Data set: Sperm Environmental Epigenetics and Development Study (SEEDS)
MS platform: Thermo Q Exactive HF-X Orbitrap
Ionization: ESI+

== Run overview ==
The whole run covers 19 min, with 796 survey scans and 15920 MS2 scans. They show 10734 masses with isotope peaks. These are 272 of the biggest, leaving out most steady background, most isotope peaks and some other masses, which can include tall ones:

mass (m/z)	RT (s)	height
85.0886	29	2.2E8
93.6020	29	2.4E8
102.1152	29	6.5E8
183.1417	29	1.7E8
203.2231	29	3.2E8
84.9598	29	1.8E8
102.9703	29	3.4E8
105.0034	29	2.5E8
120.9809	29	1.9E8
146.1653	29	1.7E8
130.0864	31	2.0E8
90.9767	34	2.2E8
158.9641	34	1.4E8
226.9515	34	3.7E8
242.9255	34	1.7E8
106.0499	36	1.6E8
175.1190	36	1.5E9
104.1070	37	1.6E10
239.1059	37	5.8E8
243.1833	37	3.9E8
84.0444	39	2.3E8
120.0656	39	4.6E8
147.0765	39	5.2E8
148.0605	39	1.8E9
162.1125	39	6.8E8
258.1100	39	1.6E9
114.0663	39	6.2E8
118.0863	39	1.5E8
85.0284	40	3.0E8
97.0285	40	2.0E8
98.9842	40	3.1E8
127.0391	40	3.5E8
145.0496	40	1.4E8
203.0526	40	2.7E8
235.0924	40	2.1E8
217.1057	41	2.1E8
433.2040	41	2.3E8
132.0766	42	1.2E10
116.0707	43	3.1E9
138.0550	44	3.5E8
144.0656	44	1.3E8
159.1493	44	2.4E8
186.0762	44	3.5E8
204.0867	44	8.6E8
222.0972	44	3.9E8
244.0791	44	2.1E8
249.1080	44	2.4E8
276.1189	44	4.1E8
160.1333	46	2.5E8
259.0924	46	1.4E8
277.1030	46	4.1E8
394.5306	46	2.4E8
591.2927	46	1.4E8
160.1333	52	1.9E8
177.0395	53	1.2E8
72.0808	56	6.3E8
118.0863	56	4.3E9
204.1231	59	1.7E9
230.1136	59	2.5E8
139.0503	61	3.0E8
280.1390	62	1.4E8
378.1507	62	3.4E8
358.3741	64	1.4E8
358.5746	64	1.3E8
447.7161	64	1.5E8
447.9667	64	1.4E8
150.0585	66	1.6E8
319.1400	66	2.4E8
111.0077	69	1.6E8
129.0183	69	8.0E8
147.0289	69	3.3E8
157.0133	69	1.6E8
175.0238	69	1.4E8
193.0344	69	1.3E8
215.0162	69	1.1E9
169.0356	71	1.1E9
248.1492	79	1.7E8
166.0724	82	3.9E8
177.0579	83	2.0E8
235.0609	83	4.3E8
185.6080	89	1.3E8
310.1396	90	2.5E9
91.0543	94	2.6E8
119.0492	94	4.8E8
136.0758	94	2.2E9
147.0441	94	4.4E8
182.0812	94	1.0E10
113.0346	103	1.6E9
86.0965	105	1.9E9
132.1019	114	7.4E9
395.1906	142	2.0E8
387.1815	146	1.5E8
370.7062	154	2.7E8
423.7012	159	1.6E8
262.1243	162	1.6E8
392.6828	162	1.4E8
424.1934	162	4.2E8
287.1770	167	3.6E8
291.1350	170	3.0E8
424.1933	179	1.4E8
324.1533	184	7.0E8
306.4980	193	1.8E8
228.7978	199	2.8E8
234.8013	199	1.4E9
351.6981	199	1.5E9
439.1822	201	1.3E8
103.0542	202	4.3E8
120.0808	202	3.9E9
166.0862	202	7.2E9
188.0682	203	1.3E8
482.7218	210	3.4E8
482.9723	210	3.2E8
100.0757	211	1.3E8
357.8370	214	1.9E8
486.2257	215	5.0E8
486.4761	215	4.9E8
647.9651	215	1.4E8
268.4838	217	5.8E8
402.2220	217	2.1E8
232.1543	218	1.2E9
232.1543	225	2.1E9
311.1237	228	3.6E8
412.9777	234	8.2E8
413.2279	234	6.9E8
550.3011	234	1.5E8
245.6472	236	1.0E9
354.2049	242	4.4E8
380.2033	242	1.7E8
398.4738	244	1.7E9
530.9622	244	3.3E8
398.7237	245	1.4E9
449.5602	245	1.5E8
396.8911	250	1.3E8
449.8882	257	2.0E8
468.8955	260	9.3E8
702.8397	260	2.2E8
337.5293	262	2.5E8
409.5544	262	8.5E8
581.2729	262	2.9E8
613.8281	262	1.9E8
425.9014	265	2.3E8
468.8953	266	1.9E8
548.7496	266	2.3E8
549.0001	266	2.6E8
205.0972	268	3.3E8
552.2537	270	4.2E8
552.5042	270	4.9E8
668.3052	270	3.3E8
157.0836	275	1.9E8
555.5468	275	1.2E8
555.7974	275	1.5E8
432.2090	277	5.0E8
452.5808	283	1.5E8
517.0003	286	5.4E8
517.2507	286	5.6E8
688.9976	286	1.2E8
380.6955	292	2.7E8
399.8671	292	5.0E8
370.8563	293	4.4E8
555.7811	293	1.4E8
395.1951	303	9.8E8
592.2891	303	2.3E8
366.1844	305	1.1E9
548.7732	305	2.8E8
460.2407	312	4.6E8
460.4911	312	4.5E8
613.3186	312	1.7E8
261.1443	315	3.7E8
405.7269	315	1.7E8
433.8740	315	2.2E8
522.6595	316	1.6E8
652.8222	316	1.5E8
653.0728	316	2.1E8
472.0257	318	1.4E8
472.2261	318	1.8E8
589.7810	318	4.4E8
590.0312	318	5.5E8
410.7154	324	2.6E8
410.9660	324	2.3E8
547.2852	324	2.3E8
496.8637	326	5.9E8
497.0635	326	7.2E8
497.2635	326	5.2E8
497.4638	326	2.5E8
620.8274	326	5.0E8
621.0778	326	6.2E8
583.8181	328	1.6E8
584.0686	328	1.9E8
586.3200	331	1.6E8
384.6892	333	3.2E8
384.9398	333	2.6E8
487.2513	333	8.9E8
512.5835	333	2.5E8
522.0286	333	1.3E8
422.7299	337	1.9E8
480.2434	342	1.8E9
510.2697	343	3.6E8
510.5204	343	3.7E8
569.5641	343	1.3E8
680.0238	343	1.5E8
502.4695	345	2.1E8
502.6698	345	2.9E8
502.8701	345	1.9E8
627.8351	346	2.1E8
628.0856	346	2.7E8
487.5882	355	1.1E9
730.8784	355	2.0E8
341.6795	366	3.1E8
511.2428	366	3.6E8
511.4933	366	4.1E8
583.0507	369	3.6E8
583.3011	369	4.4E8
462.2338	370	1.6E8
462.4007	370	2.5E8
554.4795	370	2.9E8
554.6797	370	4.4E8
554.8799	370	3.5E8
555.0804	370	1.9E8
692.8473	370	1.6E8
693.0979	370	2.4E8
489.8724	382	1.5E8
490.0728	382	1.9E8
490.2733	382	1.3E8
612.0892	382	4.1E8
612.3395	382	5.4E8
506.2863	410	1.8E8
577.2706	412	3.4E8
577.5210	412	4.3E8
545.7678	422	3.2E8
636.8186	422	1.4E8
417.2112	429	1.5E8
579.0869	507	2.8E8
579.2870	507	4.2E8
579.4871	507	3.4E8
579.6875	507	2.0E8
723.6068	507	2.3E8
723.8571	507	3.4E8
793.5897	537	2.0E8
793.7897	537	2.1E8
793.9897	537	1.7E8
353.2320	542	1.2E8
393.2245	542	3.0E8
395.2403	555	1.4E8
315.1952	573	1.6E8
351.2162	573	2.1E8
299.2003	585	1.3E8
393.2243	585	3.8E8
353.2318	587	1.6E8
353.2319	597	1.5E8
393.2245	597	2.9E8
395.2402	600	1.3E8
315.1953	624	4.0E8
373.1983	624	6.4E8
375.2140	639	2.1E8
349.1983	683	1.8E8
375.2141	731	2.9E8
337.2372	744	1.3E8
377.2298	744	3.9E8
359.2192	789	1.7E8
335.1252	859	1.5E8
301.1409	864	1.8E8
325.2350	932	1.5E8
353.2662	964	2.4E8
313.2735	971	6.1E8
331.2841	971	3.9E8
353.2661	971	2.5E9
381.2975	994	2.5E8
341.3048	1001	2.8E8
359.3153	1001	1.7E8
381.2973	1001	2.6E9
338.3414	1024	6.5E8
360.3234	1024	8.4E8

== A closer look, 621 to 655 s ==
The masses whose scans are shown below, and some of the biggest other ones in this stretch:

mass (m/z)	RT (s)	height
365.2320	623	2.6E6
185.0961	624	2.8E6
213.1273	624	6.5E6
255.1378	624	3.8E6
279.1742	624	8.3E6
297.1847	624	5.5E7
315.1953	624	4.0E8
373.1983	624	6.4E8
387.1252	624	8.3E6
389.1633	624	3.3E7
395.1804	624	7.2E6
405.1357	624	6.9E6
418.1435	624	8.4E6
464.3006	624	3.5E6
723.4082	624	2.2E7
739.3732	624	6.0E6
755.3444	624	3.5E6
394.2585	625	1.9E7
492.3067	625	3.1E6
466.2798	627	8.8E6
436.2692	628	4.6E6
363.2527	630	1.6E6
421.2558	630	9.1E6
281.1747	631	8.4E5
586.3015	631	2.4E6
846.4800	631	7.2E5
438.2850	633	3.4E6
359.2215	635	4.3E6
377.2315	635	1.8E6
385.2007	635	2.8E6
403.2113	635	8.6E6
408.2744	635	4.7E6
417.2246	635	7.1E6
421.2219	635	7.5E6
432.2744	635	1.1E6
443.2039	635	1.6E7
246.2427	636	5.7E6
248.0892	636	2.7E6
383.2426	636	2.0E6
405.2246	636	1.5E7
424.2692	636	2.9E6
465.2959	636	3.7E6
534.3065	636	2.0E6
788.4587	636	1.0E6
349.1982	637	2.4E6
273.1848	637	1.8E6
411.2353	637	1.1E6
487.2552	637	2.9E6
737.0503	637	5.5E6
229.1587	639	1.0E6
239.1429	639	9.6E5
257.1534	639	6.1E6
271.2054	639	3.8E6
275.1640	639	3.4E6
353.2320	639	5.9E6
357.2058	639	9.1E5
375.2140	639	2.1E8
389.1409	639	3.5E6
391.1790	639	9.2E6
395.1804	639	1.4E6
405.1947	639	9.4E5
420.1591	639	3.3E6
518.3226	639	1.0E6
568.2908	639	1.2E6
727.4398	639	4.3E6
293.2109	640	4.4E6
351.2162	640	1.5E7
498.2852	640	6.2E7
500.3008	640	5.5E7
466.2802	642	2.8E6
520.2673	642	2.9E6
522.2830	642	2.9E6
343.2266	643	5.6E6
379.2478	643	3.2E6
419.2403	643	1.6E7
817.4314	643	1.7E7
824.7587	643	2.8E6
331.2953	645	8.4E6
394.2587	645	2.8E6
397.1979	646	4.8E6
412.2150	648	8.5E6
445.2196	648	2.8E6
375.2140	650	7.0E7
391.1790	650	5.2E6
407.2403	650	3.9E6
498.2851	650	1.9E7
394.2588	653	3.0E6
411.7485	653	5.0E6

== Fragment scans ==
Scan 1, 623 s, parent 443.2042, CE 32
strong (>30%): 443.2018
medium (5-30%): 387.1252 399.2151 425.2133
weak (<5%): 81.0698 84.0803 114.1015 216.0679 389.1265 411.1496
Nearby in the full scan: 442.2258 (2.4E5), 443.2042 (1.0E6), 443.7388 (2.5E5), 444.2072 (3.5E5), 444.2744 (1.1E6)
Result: Mass differences fit CO2 to 399.2151. By mass alone: 84.0803 C5H10N+, 81.0698 C6H9+.

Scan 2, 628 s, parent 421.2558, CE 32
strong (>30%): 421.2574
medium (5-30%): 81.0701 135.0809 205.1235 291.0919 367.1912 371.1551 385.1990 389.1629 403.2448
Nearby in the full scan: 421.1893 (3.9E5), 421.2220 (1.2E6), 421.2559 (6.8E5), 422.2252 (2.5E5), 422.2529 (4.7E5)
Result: Mass differences fit H2O to 403.2448. By mass alone: 135.0809 C9H11O+, 81.0701 C6H9+. The spectrum may be mixed.

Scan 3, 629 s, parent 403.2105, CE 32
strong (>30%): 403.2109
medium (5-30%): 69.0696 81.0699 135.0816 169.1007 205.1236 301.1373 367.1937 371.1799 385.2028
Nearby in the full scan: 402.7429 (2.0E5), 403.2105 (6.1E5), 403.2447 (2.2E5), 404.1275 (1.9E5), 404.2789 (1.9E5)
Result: Composition C23H31O6+; not identified further. A better scan would help confirm this.

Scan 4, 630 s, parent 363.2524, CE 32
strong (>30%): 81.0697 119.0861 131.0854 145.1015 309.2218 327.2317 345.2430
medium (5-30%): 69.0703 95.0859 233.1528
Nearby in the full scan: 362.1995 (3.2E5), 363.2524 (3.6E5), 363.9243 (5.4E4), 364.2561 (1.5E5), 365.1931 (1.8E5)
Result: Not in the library, but it fragments like Alfaxalone (CC(=O)C1CCC2C3CCC4CC(O)CCC4(C)C3C(=O)CC12C) offset by +30.0106 = +CH2O. 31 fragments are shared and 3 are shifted. Likely C22H34O4, observed as [M+H]+. The scaffold is a hypothesis.
Peak formulas, by exact mass: 69.0703 = C5H9+ | 81.0697 = C6H9+ | 95.0859 = C7H11+ | 119.0861 = C9H11+ | 131.0854 = C10H11+ | 145.1015 = C11H13+ | 309.2218 = C22H29O+ loss of 3 H2O | 327.2317 = C22H31O2+ loss of 2 H2O | 345.2430 = C22H33O3+ loss of H2O

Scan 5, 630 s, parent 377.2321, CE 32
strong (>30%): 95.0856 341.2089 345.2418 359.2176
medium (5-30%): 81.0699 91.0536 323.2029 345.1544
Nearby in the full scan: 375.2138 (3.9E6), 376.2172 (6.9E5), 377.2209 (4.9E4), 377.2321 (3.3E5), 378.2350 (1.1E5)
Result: By mass alone: 95.0856 C7H11+, 81.0699 C6H9+.

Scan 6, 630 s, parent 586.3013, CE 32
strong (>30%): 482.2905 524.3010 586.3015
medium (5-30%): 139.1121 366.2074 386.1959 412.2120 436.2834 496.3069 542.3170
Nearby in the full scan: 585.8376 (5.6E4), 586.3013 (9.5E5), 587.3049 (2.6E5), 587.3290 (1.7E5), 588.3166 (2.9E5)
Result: Level 4: C32H44NO9+.
Peak formulas, by exact mass: 139.1121 = C9H15O+ | 366.2074 = C23H28NO3+ | 386.1959 = C22H28NO5+ | 412.2120 = C24H30NO5+ loss of C8H14O4 | 436.2834 = C28H38NO3+ loss of C4H6O6 | 482.2905 = C29H40NO5+ loss of C3H4O4 | 496.3069 = C30H42NO5+ loss of C2H2O4 | 524.3010 = C31H42NO6+ loss of CH2O3 | 586.3015 = precursor

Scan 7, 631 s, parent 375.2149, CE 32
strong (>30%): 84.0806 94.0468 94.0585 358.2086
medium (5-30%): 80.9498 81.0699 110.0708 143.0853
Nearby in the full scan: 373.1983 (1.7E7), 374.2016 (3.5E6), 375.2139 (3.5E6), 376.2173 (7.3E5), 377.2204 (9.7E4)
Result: By mass alone: 143.0853 C11H11+, 110.0708 C5H8N3+, 84.0806 C5H10N+, 81.0699 C6H9+.

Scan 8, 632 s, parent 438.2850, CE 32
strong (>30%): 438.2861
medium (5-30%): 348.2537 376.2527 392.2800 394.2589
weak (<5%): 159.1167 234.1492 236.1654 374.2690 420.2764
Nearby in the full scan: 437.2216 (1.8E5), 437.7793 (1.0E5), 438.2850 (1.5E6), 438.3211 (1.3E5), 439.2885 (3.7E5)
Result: Composition C24H40NO6+; not identified further.
Peak formulas, by exact mass: 159.1167 = C12H15+ | 234.1492 = C14H20NO2+ | 236.1654 = C14H22NO2+ | 348.2537 = C21H34NO3+ loss of C3H6O3 | 374.2690 = C23H36NO3+ loss of CH2O2 + H2O | 392.2800 = C23H38NO4+ loss of CH2O2 | 394.2589 = C22H36NO5+ loss of C2H4O | 420.2764 = C24H38NO5+ loss of H2O | 438.2861 = precursor

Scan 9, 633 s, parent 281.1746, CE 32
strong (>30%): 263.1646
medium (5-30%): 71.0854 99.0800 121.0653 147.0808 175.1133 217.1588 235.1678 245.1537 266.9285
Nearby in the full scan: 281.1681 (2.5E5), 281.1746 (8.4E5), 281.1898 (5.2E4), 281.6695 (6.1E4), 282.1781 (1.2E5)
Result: Composition C16H25O4+; not identified further.
Peak formulas, by exact mass: 71.0854 = C5H11+ | 99.0800 = C6H11O+ loss of C10H14O3 | 121.0653 = C8H9O+ loss of C8H16O3 | 147.0808 = C10H11O+ loss of C6H14O3 | 217.1588 = C15H21O+ loss of CH2O2 + H2O | 245.1537 = C16H21O2+ loss of 2 H2O | 263.1646 = C16H23O3+ loss of H2O

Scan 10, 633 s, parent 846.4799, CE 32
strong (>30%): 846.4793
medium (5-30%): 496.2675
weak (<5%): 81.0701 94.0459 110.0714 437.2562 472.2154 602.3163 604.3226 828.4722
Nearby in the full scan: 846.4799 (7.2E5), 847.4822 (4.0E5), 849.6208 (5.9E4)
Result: Mass differences fit H2O to 828.4722. By mass alone: 110.0714 C5H8N3+, 81.0701 C6H9+.

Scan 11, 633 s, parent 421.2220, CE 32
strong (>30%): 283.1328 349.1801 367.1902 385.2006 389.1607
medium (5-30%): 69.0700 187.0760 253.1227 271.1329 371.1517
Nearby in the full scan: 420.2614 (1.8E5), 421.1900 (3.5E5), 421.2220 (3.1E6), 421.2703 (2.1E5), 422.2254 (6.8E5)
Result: Composition C23H33O7+; not identified further.
Peak formulas, by exact mass: 69.0700 = C5H9+ | 187.0760 = C12H11O2+ | 271.1329 = C17H19O3+ loss of C6H14O4 | 349.1801 = C23H25O3+ | 367.1902 = C23H27O4+ loss of 3 H2O | 385.2006 = C23H29O5+ loss of 2 H2O

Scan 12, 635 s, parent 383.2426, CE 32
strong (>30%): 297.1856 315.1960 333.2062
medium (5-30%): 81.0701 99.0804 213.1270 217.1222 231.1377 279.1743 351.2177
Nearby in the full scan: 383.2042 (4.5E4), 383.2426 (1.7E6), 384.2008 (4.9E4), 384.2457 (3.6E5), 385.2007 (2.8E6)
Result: Likely formula C21H34O6 ([M+H]+, ion C21H35O6+).
Peak formulas, by exact mass: 81.0701 = C6H9+ | 99.0804 = C6H11O+ | 279.1743 = C20H23O+ | 297.1856 = C20H25O2+ | 315.1960 = C20H27O3+ | 333.2062 = C20H29O4+ | 351.2177 = C20H31O5+ loss of CH4O

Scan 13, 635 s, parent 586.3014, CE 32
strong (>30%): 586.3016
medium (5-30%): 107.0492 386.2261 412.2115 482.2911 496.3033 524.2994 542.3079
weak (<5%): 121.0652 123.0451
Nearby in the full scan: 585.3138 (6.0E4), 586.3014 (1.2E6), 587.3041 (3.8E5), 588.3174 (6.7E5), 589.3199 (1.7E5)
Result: By mass alone: 121.0652 C8H9O+, 107.0492 C7H7O+.

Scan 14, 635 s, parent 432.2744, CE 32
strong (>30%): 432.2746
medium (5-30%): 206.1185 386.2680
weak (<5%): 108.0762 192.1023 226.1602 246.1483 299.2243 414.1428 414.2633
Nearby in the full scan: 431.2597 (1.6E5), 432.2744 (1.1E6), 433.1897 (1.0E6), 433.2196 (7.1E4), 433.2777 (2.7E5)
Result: Best ion formula, uncertain: C25H38NO5+.
Peak formulas, by exact mass: 192.1023 = C11H14NO2+ | 206.1185 = C12H16NO2+ | 226.1602 = C16H20N+ | 246.1483 = C15H20NO2+ loss of C10H18O3 | 299.2243 = C20H29NO+• | 386.2680 = C24H36NO3+ loss of CH2O2 | 414.2633 = C25H36NO4+ loss of H2O | 432.2746 = precursor

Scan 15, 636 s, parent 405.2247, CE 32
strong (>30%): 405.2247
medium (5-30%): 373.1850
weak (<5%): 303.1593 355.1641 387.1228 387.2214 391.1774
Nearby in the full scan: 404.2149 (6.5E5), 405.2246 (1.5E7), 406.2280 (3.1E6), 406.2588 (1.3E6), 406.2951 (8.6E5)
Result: Comes out with scan 12, and together they fit one molecule, C21H34O6, as [M+H]+ there and [M+Na]+ here. The ion is then C21H34NaO6+.

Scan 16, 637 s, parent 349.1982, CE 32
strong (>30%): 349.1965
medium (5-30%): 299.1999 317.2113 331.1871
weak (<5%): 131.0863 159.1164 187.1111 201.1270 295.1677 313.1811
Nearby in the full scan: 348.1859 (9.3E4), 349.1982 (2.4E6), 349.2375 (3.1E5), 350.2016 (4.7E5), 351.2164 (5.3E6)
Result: Mass differences fit H2O to 331.1871, 3 H2O to 295.1677. By mass alone: 159.1164 C12H15+.

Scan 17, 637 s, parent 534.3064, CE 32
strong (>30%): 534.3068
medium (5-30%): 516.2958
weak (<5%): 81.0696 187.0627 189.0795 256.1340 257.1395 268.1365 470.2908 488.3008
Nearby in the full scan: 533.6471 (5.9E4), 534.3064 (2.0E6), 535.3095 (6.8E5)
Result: Best ion formula, uncertain: C29H44NO8+.
Peak formulas, by exact mass: 81.0696 = C6H9+ | 187.0627 = C11H9NO2+• | 189.0795 = C11H11NO2+• | 256.1340 = C16H18NO2+ | 257.1395 = C13H21O5+ | 470.2908 = C28H40NO5+ loss of CH2O2 + H2O | 488.3008 = C28H42NO6+ loss of CH2O2 | 516.2958 = C29H42NO7+ loss of H2O | 534.3068 = precursor

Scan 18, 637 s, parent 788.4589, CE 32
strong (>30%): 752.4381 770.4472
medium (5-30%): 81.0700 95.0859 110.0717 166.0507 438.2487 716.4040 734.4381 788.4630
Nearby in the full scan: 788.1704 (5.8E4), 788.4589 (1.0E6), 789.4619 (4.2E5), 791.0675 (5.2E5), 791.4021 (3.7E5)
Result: Best ion formula, uncertain: C43H66NO12+.
Candidates for C43H65NO12 [M+H]+, with the chance of each: C=CCC1C=C(C)CC(C)CC(OC)C2OC(O)(C(=O)C(=O)N3CCCCC3C(=O)OC(C(C)=CC3CCC(O)C(=O)C3)C(C)C(O)CC1=O)C(C)CC2OC (0.18) | CCC1C=C(C)CC(C)CC(C=O)C2OC(O)(C(=O)C(=O)N3CCCCC3C(=O)OC(C(C)=CC3CCC(O)C(OC)C3)C(C)C(O)CC1=O)C(C)CC2C=O (0.04) | something else (0.78)
Peak formulas, by exact mass: 81.0700 = C6H9+ | 95.0859 = C7H11+ | 166.0507 = C8H8NO3+ | 438.2487 = C23H36NO7+ | 752.4381 = C43H62NO10+ loss of 2 H2O | 770.4472 = C43H64NO11+ loss of H2O | 788.4630 = precursor

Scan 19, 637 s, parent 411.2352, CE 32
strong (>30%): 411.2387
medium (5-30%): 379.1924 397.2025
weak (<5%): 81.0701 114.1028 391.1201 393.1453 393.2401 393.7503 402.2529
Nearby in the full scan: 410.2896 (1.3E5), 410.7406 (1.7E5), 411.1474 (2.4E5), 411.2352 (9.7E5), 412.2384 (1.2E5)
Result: By mass alone: 114.1028 C5H12N3+, 81.0701 C6H9+.

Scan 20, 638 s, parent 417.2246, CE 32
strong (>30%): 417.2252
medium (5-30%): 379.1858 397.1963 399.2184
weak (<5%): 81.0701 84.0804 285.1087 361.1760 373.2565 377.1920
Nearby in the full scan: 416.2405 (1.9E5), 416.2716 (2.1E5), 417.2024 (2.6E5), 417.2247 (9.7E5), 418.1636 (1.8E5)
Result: Likely formula C22H34O6 ([M+Na]+, ion C22H34NaO6+).

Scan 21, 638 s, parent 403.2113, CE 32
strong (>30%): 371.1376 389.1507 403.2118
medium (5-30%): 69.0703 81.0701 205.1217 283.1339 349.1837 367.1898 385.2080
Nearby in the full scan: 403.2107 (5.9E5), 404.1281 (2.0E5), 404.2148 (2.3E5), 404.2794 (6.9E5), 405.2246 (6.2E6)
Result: Appears at about the same time as scan 11, and together they fit one molecule, C23H32O7, as [M+H]+ there and [M+H-H2O]+ here. So this ion is probably C23H31O6+.

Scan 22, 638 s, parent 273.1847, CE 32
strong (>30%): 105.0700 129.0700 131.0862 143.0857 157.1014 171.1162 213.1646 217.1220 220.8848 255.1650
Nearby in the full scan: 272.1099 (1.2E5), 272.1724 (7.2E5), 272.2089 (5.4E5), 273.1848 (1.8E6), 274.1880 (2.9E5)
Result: Tentative formulas, best first: C18H25O2+, score 0.84. If C18H25O2+: fragment formulas: 217.1220 C14H17O2+, 213.1646 C16H21+, 171.1162 C13H15+, 157.1014 C12H13+, 143.0857 C11H11+, 131.0862 C10H11+, 129.0700 C10H9+, 105.0700 C8H9+. Mass differences fit C4H8 to 217.1220, C2H4O2 to 213.1646.

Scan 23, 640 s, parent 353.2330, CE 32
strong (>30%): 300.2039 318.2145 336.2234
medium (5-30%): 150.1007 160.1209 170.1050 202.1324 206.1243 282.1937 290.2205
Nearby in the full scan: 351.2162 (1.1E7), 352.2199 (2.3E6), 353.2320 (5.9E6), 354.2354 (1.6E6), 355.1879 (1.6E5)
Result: Composition C20H33O5+; not identified further. A better scan would help confirm this. Much of the strong signal is not assigned to this ion.

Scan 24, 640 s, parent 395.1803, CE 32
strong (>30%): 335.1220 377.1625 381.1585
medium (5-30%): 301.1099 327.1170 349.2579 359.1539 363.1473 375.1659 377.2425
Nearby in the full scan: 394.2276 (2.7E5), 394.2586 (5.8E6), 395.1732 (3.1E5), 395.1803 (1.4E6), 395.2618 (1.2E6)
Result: Unknown. The spectrum may be mixed.

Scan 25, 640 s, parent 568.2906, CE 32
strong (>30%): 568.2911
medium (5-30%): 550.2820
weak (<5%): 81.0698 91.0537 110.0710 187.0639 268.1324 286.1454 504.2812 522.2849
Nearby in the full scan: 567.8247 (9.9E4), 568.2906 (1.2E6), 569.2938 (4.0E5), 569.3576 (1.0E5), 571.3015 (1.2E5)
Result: Mass differences fit CH2O2 to 522.2849. By mass alone: 110.0710 C5H8N3+, 91.0537 C7H7+, 81.0698 C6H9+.

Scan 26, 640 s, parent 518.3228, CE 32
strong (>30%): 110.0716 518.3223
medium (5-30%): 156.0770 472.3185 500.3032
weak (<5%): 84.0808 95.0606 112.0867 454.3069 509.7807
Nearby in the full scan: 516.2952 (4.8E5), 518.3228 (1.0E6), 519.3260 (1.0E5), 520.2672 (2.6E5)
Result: Best ion formula, uncertain: C28H44N3O6+.
Peak formulas, by exact mass: 84.0808 = C5H10N+ | 95.0606 = C5H7N2+ | 110.0716 = C5H8N3+ | 112.0867 = C5H10N3+ | 156.0770 = C6H10N3O2+ | 454.3069 = C27H40N3O3+ loss of CH2O2 + H2O | 472.3185 = C27H42N3O4+ loss of CH2O2 | 518.3223 = precursor

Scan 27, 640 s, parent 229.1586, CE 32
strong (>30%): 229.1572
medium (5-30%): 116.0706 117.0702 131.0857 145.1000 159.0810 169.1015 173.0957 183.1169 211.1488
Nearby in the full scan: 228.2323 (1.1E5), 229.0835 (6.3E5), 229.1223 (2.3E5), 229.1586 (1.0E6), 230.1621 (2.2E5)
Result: Mass differences fit H2O to 211.1488, C2H6O to 183.1169, C4H8 to 173.0957. By mass alone: 169.1015 C13H13+, 131.0857 C10H11+, 117.0702 C9H9+.

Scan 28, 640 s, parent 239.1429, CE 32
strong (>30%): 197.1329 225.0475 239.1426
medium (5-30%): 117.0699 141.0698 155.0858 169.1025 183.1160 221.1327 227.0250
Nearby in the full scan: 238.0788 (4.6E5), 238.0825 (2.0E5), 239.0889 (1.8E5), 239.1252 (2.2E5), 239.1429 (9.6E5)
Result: Best ion formula, uncertain: C17H19O+.

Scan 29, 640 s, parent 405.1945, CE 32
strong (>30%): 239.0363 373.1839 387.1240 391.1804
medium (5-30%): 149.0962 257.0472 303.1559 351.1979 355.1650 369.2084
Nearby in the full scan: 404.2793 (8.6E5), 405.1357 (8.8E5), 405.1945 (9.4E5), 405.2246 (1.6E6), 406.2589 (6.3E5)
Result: By mass alone: 149.0962 C10H13O+. The spectrum may be mixed.

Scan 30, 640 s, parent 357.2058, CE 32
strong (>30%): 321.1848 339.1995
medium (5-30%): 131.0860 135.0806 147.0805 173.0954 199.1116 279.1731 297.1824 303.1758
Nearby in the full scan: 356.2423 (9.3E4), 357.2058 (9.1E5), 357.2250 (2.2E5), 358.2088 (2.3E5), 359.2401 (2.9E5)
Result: Mass differences fit 2 H2O to 321.1848. By mass alone: 135.0806 C9H11O+, 131.0860 C10H11+.

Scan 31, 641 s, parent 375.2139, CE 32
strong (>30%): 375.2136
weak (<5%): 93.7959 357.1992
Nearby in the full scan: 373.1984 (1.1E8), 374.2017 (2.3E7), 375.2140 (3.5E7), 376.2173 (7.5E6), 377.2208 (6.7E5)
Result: Composition C20H32NaO5+; not identified further. A better scan would help confirm this.

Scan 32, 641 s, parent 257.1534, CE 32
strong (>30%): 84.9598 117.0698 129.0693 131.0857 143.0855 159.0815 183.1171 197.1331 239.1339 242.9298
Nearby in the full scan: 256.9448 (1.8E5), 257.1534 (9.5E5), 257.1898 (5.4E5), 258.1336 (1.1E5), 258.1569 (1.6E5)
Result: Best ion formula, uncertain: C17H21O2+.
Peak formulas, by exact mass: 117.0698 = C9H9+ loss of C8H12O2 | 129.0693 = C10H9+ loss of C7H12O2 | 131.0857 = C10H11+ loss of C7H10O2 | 143.0855 = C11H11+ loss of C6H10O2 | 159.0815 = C11H11O+ loss of C6H10O | 183.1171 = C14H15+ loss of C3H6O2 | 197.1331 = C15H17+ loss of C2H4O2

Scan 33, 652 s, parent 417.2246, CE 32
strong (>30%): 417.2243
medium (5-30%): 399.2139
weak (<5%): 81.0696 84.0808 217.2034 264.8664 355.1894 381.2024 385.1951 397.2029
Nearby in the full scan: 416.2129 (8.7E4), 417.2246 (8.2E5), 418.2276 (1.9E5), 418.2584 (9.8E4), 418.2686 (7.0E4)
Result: Mass differences fit H2O to 399.2139. By mass alone: 84.0808 C5H10N+, 81.0696 C6H9+.

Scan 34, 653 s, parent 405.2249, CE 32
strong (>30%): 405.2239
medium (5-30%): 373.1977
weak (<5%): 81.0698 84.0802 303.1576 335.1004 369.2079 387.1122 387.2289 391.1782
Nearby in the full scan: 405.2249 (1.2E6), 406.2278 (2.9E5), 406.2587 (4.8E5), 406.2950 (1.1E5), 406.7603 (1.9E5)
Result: This mass peaks at the same time as that of scan 12, and together they fit one molecule, C21H34O6, as [M+H]+ there and [M+Na]+ here. That would make the ion C21H34NaO6+.
Peak formulas, by exact mass: 81.0698 = C6H9+ | 303.1576 = C16H24NaO4+ loss of C5H10O2 | 373.1977 = C20H30NaO5+ loss of CH4O | 405.2239 = precursor

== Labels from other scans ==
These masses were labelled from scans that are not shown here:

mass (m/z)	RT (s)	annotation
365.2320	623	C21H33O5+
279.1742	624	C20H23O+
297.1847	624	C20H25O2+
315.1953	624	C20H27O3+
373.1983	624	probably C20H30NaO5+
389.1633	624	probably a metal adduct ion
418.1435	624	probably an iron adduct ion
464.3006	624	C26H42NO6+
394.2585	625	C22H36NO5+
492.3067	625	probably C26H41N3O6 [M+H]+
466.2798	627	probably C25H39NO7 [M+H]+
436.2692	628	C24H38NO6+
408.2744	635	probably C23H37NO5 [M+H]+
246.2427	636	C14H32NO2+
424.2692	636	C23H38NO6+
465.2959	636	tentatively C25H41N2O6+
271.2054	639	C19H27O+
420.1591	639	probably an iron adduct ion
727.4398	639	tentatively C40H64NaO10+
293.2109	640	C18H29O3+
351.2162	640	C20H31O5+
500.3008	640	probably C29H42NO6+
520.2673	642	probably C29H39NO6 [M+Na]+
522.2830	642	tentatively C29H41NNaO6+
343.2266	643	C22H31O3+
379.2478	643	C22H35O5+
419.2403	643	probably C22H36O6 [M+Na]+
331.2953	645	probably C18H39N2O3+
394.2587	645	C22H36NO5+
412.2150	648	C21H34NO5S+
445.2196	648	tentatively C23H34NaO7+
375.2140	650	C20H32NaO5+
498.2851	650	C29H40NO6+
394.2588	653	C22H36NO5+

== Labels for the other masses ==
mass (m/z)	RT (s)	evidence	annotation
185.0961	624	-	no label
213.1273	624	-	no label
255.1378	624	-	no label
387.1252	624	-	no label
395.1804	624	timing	probably [M+2Na-H]+ of the molecule that gives 373.1983 (C20H30O5)
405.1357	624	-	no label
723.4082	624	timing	probably [2M+Na]+ of the molecule that gives 373.1983 (C20H30O5)
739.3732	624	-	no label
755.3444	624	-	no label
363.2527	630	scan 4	probably C22H34O4 [M+H]+
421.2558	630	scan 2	no label
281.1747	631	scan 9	C16H25O4+
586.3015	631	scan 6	C32H44NO9+
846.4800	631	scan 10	no label
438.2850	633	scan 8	C24H40NO6+
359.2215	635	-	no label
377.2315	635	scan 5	no label
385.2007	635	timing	probably [M+H-2H2O]+ of the molecule that gives 421.2219 (C23H32O7)
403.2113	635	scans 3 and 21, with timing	probably [M+H-H2O]+ of the molecule that gives 421.2219 (C23H32O7)
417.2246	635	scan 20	probably C22H34O6 [M+Na]+
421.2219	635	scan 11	C23H33O7+, which with 443.2039, 403.2113 and 385.2007 fits [M+H]+ of C23H32O7
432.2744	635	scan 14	tentatively C25H38NO5+
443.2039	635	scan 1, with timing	probably [M+Na]+ of the molecule that gives 421.2219 (C23H32O7)
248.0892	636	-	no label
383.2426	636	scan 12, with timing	probably [M+H]+ of the molecule that gives 405.2246 (C21H34O6)
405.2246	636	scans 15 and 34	probably C21H34O6 [M+Na]+
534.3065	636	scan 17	tentatively C29H44NO8+
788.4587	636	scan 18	tentatively C43H66NO12+
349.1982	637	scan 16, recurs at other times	no label (perhaps background, or a peak's tail)
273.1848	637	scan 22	no label
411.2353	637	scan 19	no label
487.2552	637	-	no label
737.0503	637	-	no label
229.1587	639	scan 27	no label
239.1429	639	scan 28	tentatively C17H19O+
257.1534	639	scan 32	tentatively C17H21O2+
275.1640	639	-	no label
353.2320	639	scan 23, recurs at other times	probably C20H33O5+ (the spectrum may be mixed) (perhaps background, or a peak's tail)
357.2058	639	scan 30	no label
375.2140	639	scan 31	probably C20H32NaO5+
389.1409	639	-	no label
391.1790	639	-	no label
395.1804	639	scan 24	no label
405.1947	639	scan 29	no label
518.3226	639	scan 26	tentatively C28H44N3O6+
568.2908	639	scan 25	no label
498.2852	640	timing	probably [M+H]+ of the molecule that gives 520.2673 (C29H39NO6)
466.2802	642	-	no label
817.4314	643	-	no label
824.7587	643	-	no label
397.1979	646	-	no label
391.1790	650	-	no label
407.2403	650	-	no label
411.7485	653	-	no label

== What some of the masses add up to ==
- At 624 s, 3 masses probably come from one molecule, C20H30O5: 373.1983 [M+Na]+, 395.1804 [M+2Na-H]+ and 723.4082 [2M+Na]+.
- At 635 s, 4 masses probably come from one molecule, C23H32O7: 421.2219 [M+H]+, 443.2039 [M+Na]+, 403.2113 [M+H-H2O]+ and 385.2007 [M+H-2H2O]+.
- At 636 s, 2 masses probably come from one molecule, C21H34O6: 405.2246 [M+Na]+ and 383.2426 [M+H]+.
- At 642 s, 2 masses probably come from one molecule, C29H39NO6: 520.2673 [M+Na]+ and 498.2852 [M+H]+.